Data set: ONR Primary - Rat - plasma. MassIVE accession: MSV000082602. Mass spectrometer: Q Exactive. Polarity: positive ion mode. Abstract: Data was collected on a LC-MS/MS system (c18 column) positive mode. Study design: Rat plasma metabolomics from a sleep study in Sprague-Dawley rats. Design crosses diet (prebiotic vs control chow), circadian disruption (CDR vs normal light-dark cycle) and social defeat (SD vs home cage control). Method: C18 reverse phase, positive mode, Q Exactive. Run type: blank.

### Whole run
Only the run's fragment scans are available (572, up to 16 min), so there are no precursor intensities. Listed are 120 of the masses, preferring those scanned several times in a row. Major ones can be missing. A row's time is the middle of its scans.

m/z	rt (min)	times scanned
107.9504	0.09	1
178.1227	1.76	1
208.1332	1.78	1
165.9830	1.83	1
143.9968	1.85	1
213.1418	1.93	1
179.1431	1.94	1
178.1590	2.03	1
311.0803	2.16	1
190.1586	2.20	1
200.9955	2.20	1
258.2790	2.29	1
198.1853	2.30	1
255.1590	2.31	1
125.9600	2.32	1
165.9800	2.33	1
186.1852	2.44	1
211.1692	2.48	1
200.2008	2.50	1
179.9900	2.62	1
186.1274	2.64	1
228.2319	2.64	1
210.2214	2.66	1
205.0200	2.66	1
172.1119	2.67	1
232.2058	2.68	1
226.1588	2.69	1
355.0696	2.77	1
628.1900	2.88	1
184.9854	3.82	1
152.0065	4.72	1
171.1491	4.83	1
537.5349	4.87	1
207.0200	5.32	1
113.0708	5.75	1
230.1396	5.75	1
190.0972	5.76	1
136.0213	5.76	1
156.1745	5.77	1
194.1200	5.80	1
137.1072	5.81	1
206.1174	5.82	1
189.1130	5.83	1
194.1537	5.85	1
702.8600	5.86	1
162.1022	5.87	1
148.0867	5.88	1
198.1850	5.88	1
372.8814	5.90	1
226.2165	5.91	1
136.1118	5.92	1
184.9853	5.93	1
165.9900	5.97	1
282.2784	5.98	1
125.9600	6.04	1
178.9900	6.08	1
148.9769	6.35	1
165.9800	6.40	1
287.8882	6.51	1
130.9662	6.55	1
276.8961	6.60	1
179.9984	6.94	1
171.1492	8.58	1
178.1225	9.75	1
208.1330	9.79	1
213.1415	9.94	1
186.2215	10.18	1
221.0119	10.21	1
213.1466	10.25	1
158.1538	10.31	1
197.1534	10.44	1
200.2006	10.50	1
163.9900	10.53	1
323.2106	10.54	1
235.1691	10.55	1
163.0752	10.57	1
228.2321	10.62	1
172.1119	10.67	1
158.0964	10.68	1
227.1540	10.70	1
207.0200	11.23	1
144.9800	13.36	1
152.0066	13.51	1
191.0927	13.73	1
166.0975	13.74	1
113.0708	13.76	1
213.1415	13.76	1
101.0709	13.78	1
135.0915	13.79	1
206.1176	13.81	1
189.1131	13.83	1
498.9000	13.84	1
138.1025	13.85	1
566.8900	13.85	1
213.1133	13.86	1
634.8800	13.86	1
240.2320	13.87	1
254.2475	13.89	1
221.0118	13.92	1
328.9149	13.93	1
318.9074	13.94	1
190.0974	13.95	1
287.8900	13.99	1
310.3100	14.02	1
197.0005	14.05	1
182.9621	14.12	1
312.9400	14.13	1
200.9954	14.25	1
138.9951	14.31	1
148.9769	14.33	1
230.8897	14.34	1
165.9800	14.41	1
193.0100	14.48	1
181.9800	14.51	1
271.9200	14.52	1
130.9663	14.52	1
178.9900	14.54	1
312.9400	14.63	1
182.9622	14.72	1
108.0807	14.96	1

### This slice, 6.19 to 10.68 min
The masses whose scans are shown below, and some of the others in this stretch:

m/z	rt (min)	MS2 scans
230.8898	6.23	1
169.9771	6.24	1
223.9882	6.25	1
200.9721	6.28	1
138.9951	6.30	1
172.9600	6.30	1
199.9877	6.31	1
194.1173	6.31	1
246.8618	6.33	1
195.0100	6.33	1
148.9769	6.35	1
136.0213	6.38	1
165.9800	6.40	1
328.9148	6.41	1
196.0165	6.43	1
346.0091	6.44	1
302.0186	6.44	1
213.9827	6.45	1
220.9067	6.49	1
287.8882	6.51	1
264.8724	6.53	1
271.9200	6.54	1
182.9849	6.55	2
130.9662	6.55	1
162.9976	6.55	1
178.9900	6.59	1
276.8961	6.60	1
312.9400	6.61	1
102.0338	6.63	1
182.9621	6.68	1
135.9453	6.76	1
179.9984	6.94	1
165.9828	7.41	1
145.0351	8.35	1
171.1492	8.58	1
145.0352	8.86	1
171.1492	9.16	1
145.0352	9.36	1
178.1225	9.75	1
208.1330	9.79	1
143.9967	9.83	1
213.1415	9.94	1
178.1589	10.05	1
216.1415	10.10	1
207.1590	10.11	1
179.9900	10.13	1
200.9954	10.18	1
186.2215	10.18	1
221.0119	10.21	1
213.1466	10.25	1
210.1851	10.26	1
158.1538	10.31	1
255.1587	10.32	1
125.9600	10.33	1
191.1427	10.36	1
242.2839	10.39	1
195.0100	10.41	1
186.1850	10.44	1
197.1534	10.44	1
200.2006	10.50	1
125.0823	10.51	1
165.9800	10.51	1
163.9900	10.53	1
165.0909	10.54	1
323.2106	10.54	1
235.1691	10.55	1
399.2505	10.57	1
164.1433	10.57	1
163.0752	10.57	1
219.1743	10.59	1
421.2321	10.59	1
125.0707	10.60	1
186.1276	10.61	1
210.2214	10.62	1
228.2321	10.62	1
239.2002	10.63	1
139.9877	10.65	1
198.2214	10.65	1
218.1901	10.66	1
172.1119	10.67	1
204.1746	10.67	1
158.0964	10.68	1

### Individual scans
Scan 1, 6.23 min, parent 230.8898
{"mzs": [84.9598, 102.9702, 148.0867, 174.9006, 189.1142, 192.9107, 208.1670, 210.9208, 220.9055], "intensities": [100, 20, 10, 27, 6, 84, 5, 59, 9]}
Likely inorganic or metal-containing ion.

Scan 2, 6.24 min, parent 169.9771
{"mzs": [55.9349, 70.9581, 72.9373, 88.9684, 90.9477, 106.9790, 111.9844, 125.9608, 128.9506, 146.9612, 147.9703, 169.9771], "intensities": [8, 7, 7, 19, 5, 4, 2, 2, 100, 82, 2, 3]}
Likely inorganic or metal-containing ion.

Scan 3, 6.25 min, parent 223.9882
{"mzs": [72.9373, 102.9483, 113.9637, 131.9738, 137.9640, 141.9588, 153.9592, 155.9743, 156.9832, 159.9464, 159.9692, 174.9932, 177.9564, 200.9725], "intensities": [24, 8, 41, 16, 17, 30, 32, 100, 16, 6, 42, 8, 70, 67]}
Likely inorganic or metal-containing ion.

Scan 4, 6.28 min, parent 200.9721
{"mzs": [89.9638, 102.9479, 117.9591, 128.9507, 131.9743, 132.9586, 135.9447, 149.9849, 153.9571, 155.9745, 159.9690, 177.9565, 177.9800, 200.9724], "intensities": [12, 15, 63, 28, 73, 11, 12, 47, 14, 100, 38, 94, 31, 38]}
Likely inorganic or metal-containing ion.

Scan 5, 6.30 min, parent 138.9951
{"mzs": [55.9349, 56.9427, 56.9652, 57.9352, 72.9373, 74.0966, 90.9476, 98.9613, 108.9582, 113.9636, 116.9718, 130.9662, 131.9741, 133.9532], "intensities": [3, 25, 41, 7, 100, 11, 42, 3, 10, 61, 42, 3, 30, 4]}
Likely inorganic or metal-containing ion.

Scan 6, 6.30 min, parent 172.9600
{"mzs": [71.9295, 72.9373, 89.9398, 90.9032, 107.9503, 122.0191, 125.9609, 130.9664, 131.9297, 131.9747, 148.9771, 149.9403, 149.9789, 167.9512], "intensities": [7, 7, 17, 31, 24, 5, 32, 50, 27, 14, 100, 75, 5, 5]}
Likely inorganic or metal-containing ion.

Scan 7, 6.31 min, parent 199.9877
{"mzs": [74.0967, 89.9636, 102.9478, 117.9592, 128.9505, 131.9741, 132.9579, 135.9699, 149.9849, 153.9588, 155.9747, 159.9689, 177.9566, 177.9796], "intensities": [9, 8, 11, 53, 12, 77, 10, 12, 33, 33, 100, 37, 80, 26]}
Likely inorganic or metal-containing ion.

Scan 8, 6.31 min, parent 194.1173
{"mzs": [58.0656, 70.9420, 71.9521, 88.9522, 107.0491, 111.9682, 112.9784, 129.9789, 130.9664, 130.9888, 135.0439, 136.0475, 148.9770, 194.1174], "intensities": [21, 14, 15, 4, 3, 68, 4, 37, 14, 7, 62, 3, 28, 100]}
Ion C11H16NO2+, likely [M]+ of C11H16NO2; structure open.

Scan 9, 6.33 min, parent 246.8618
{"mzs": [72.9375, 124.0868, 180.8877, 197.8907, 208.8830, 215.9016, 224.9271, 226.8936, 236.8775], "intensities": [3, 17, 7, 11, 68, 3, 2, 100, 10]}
Likely inorganic or metal-containing ion.

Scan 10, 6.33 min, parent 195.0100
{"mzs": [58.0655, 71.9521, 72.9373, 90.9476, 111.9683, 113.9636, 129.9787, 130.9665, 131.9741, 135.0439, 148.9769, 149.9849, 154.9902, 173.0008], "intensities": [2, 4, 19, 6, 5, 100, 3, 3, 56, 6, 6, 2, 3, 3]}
Likely inorganic or metal-containing ion.

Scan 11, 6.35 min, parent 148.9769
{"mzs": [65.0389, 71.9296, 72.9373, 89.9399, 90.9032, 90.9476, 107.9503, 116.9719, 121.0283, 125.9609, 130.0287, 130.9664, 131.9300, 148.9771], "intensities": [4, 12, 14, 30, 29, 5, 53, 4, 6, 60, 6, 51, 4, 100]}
Likely inorganic or metal-containing ion.

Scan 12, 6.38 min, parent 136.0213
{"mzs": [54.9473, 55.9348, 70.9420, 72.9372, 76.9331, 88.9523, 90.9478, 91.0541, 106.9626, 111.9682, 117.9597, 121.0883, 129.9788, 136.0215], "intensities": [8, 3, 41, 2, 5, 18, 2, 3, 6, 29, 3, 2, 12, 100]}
Likely inorganic or metal-containing ion.

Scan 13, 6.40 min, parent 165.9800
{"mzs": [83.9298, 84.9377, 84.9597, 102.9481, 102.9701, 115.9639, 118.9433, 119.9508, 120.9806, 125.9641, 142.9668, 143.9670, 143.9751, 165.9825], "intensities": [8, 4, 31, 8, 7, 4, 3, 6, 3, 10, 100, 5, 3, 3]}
Likely inorganic or metal-containing ion.

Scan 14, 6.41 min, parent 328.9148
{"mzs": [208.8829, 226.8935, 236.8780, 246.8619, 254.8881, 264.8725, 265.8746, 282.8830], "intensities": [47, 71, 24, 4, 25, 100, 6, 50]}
Likely inorganic or metal-containing ion.

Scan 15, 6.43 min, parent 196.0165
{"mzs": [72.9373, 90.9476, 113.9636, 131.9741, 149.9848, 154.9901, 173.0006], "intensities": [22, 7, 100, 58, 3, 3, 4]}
Likely inorganic or metal-containing ion.

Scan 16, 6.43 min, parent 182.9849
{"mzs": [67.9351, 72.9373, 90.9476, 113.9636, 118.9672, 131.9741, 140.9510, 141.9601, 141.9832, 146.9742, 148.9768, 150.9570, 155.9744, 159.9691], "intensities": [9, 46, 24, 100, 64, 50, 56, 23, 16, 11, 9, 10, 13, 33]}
Likely inorganic or metal-containing ion.

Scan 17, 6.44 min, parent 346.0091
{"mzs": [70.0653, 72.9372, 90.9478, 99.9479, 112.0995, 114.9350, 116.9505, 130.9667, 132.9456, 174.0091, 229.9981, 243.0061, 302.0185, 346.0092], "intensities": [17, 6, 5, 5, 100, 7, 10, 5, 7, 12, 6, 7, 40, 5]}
Precursor loses CO2 to 302.0185.

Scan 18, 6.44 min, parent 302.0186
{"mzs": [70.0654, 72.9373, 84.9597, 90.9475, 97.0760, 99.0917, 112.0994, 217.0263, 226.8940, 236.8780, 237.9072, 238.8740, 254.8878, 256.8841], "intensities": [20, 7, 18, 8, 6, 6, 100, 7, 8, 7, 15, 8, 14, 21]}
Likely inorganic or metal-containing ion. A better scan would help confirm this.

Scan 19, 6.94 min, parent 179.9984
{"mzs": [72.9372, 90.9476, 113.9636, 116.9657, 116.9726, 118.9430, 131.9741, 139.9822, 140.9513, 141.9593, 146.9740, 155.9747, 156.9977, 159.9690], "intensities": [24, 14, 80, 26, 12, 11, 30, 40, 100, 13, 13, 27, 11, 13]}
Likely inorganic or metal-containing ion.

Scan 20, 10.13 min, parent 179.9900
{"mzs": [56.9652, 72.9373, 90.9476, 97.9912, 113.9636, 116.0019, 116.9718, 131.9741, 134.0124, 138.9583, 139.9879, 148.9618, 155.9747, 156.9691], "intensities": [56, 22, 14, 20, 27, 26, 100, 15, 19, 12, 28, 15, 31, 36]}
Likely inorganic or metal-containing ion.

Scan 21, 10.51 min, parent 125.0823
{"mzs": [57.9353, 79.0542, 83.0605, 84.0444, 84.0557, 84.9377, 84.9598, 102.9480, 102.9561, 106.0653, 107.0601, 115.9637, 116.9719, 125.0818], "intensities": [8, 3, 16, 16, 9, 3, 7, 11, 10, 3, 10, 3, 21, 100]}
Ion formula probably C5H9N4+. The call may need more than this one scan.

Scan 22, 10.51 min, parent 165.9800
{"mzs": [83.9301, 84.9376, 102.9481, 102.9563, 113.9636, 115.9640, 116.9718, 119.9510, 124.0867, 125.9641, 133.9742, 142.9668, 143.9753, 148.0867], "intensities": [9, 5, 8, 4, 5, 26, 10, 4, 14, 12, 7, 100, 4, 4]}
Likely inorganic or metal-containing ion.

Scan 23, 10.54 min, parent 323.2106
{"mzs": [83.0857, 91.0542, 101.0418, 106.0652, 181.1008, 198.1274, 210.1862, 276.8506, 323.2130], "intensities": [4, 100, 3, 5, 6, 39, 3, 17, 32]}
Ion C21H27N2O+, likely [M+H]+ of C21H26N2O; structure open. Class: Benzene and substituted derivatives.
Chance of each structure for C21H26N2O [M+H]+: 3-Cyclohexyl-1,1-dibenzylurea, O=C(NC1CCCCC1)N(Cc1ccccc1)Cc1ccccc1 (35%) | something else (65%)
Peak assignments: 323.2130 precursor | 198.1274 C14H16N+ | 181.1008 C14H13+ | 106.0652 C7H8N+ | 91.0542 C7H7+

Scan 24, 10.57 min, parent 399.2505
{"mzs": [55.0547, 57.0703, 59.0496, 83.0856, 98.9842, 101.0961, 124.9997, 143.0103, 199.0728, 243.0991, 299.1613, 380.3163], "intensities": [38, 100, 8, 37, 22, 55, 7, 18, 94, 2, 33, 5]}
[M+H]+ of C18H39O7P; best candidate, uncertain: Tri(butoxyethyl)phosphate, CCCCOCCOP(=O)(OCCOCCCC)OCCOCCCC. Class: Organic phosphoric acids and derivatives.
Chance of each structure for C18H39O7P [M+H]+: Tri(butoxyethyl)phosphate, CCCCOCCOP(=O)(OCCOCCCC)OCCOCCCC (53%) | something else (47%)
Peak assignments: 299.1613 C12H28O6P+ | 199.0728 C6H16O5P+ | 143.0103 C2H8O5P+ | 124.9997 C2H6O4P+ | 101.0961 C6H13O+ | 98.9842 H4O4P+ | 83.0856 C6H11+ | 59.0496 C3H7O+ | 57.0703 C4H9+ | 55.0547 C4H7+

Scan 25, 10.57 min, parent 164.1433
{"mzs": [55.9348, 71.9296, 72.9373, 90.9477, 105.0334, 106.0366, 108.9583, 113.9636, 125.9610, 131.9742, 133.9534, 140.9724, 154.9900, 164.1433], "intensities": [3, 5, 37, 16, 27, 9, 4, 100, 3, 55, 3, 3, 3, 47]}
Likely inorganic or metal-containing ion.

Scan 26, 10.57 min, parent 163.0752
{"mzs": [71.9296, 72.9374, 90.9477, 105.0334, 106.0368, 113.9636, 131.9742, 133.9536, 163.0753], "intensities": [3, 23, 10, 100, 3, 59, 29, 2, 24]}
Ion formula C10H11O2+; adduct and structure open.

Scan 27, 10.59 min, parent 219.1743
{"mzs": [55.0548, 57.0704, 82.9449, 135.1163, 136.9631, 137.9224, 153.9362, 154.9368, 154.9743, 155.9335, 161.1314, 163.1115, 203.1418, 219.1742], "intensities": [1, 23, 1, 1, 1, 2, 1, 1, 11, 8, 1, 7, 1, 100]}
Ion C15H23O+, likely [M+H]+ of C15H22O; structure open.
Chance of each structure for C15H22O [M+H]+: 3,5-Di-tert-butylbenzaldehyde, CC(C)(C)c1cc(C=O)cc(C(C)(C)C)c1 (22%) | C=C1C=C(C(C)(C)C)C(=O)C(C(C)(C)C)=C1 (10%) | something else (68%)
Peak assignments: 219.1742 precursor | 163.1115 C11H15O+ (loss of C4H8) | 135.1163 C10H15+ (loss of C5H8O) | 57.0704 C4H9+ | 55.0548 C4H7+

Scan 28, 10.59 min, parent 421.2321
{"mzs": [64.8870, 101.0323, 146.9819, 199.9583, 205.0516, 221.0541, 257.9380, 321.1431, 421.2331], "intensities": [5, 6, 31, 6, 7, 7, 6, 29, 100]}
Appears at about the same time as scan 24, and the two masses fit one molecule, C18H39O7P, as [M+H]+ there and [M+Na]+ here. [M+Na]+ of C18H39O7P; best candidate, uncertain: Tri(butoxyethyl)phosphate, CCCCOCCOP(=O)(OCCOCCCC)OCCOCCCC. Class: Organic phosphoric acids and derivatives.
Chance of each structure for C18H39O7P [M+Na]+: Tri(butoxyethyl)phosphate, CCCCOCCOP(=O)(OCCOCCCC)OCCOCCCC (68%) | something else (32%)
Peak assignments: 421.2331 precursor | 321.1431 C12H27NaO6P+ | 221.0541 C6H15NaO5P+ | 146.9819 C2H5NaO4P+

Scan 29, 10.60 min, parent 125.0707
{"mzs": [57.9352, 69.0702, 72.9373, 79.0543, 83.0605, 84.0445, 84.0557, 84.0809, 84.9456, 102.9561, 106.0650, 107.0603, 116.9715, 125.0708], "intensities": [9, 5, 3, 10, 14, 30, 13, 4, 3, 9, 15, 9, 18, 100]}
Ion formula C6H9N2O+; adduct and structure open.

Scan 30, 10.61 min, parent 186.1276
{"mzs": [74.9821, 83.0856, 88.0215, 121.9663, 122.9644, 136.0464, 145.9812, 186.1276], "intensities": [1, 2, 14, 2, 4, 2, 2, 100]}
Likely inorganic or metal-containing ion. A better scan would help confirm this.

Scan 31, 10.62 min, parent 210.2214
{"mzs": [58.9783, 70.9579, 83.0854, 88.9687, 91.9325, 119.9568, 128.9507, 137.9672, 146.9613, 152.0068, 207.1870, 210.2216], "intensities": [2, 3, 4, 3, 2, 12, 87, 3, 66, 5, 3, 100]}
Ion formula probably C14H28N+. Another ion of the same compound would help confirm this. Much of the strong signal is not assigned to this ion.

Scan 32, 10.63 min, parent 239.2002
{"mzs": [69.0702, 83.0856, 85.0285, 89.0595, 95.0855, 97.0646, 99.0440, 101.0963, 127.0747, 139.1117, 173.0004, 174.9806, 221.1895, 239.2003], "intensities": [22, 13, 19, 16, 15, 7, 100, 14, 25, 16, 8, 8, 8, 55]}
Ion formula C15H27O2+; adduct and structure open.
Peak assignments: 239.2003 precursor | 221.1895 C15H25O+ (loss of H2O) | 139.1117 C9H15O+ | 127.0747 C7H11O2+ | 101.0963 C6H13O+ | 99.0440 C5H7O2+ | 97.0646 C6H9O+ | 95.0855 C7H11+ | 85.0285 C4H5O2+ | 83.0856 C6H11+ | 69.0702 C5H9+

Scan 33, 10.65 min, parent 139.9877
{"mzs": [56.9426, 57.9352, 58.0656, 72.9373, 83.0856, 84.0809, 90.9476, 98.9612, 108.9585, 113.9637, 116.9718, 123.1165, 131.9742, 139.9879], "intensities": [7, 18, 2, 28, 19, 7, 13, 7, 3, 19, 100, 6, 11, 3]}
Likely inorganic or metal-containing ion. A better scan would help confirm this.

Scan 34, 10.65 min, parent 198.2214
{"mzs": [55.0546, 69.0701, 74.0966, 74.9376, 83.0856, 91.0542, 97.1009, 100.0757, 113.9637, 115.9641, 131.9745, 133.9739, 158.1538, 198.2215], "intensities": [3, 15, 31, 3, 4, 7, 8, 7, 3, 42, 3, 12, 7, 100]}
Ion C13H28N+, likely [M+H]+ of C13H27N; structure open.

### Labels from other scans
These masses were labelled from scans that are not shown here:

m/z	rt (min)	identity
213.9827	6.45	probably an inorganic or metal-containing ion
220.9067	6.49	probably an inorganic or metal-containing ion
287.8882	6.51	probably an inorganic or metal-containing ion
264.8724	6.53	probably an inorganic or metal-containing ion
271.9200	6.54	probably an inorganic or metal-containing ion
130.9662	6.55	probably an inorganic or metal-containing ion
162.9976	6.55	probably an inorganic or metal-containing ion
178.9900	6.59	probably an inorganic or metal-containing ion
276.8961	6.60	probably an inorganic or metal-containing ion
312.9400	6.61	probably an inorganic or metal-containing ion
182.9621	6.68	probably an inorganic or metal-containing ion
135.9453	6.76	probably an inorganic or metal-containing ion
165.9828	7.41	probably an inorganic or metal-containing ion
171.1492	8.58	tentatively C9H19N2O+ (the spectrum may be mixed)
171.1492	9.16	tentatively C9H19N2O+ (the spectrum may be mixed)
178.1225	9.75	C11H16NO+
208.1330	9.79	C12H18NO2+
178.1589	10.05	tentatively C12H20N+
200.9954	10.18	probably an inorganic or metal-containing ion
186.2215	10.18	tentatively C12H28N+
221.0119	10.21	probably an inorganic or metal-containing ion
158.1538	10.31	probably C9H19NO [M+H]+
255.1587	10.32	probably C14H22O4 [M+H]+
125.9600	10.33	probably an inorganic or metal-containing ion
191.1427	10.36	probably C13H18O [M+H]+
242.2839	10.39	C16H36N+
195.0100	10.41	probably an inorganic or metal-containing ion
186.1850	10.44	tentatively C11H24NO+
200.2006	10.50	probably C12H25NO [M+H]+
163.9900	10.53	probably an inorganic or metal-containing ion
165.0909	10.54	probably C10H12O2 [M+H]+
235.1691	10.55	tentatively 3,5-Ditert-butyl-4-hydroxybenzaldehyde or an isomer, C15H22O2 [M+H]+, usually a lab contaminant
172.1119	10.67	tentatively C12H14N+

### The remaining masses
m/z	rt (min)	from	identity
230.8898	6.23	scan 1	probably an inorganic or metal-containing ion
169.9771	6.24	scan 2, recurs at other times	probably an inorganic or metal-containing ion (perhaps background, or a peak's tail)
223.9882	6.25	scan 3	probably an inorganic or metal-containing ion
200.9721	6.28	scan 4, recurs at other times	probably an inorganic or metal-containing ion (perhaps background, or a peak's tail)
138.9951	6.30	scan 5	probably an inorganic or metal-containing ion
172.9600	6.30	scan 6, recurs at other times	probably an inorganic or metal-containing ion (perhaps background, or a peak's tail)
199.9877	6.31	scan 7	probably an inorganic or metal-containing ion
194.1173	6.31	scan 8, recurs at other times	probably C11H16NO2 [M]+ (perhaps background, or a peak's tail)
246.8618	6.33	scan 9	probably an inorganic or metal-containing ion
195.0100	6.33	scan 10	probably an inorganic or metal-containing ion
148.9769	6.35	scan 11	probably an inorganic or metal-containing ion
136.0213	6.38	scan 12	probably an inorganic or metal-containing ion
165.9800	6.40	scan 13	probably an inorganic or metal-containing ion
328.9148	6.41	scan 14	probably an inorganic or metal-containing ion
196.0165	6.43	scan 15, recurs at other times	probably an inorganic or metal-containing ion (perhaps background, or a peak's tail)
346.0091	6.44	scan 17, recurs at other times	not assigned (perhaps background, or a peak's tail)
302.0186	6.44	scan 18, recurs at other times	probably an inorganic or metal-containing ion (perhaps background, or a peak's tail)
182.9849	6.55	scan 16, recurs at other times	probably an inorganic or metal-containing ion (perhaps background, or a peak's tail)
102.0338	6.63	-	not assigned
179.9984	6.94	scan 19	probably an inorganic or metal-containing ion
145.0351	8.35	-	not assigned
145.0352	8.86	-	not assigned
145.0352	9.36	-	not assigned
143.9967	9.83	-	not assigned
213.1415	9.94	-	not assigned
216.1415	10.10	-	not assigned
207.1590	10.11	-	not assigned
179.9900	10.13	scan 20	probably an inorganic or metal-containing ion
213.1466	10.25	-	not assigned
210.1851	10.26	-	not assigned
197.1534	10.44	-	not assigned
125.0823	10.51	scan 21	tentatively C5H9N4+
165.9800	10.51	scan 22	probably an inorganic or metal-containing ion
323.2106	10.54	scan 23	probably C21H26N2O [M+H]+
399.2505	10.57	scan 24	tentatively Tri(butoxyethyl)phosphate, C18H39O7P [M+H]+, usually a lab contaminant
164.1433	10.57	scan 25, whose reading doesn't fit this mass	not assigned
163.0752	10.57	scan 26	probably C10H11O2+
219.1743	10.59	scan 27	probably C15H22O [M+H]+
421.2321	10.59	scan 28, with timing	probably [M+Na]+ of the molecule that gives 399.2505 (tentatively Tri(butoxyethyl)phosphate), usually a lab contaminant
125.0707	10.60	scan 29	probably C6H9N2O+
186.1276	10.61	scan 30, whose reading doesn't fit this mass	not assigned
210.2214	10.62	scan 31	tentatively C14H28N+ (the spectrum may be mixed)
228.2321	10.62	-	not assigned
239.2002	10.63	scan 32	C15H27O2+
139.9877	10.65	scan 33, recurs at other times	probably an inorganic or metal-containing ion (perhaps background, or a peak's tail)
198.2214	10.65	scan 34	probably C13H27N [M+H]+
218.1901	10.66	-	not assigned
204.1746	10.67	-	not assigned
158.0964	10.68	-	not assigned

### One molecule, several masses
- At 10.57 min, 2 masses probably come from one molecule, tentatively Tri(butoxyethyl)phosphate (C18H39O7P), usually a lab contaminant: 399.2505 [M+H]+ and 421.2321 [M+Na]+.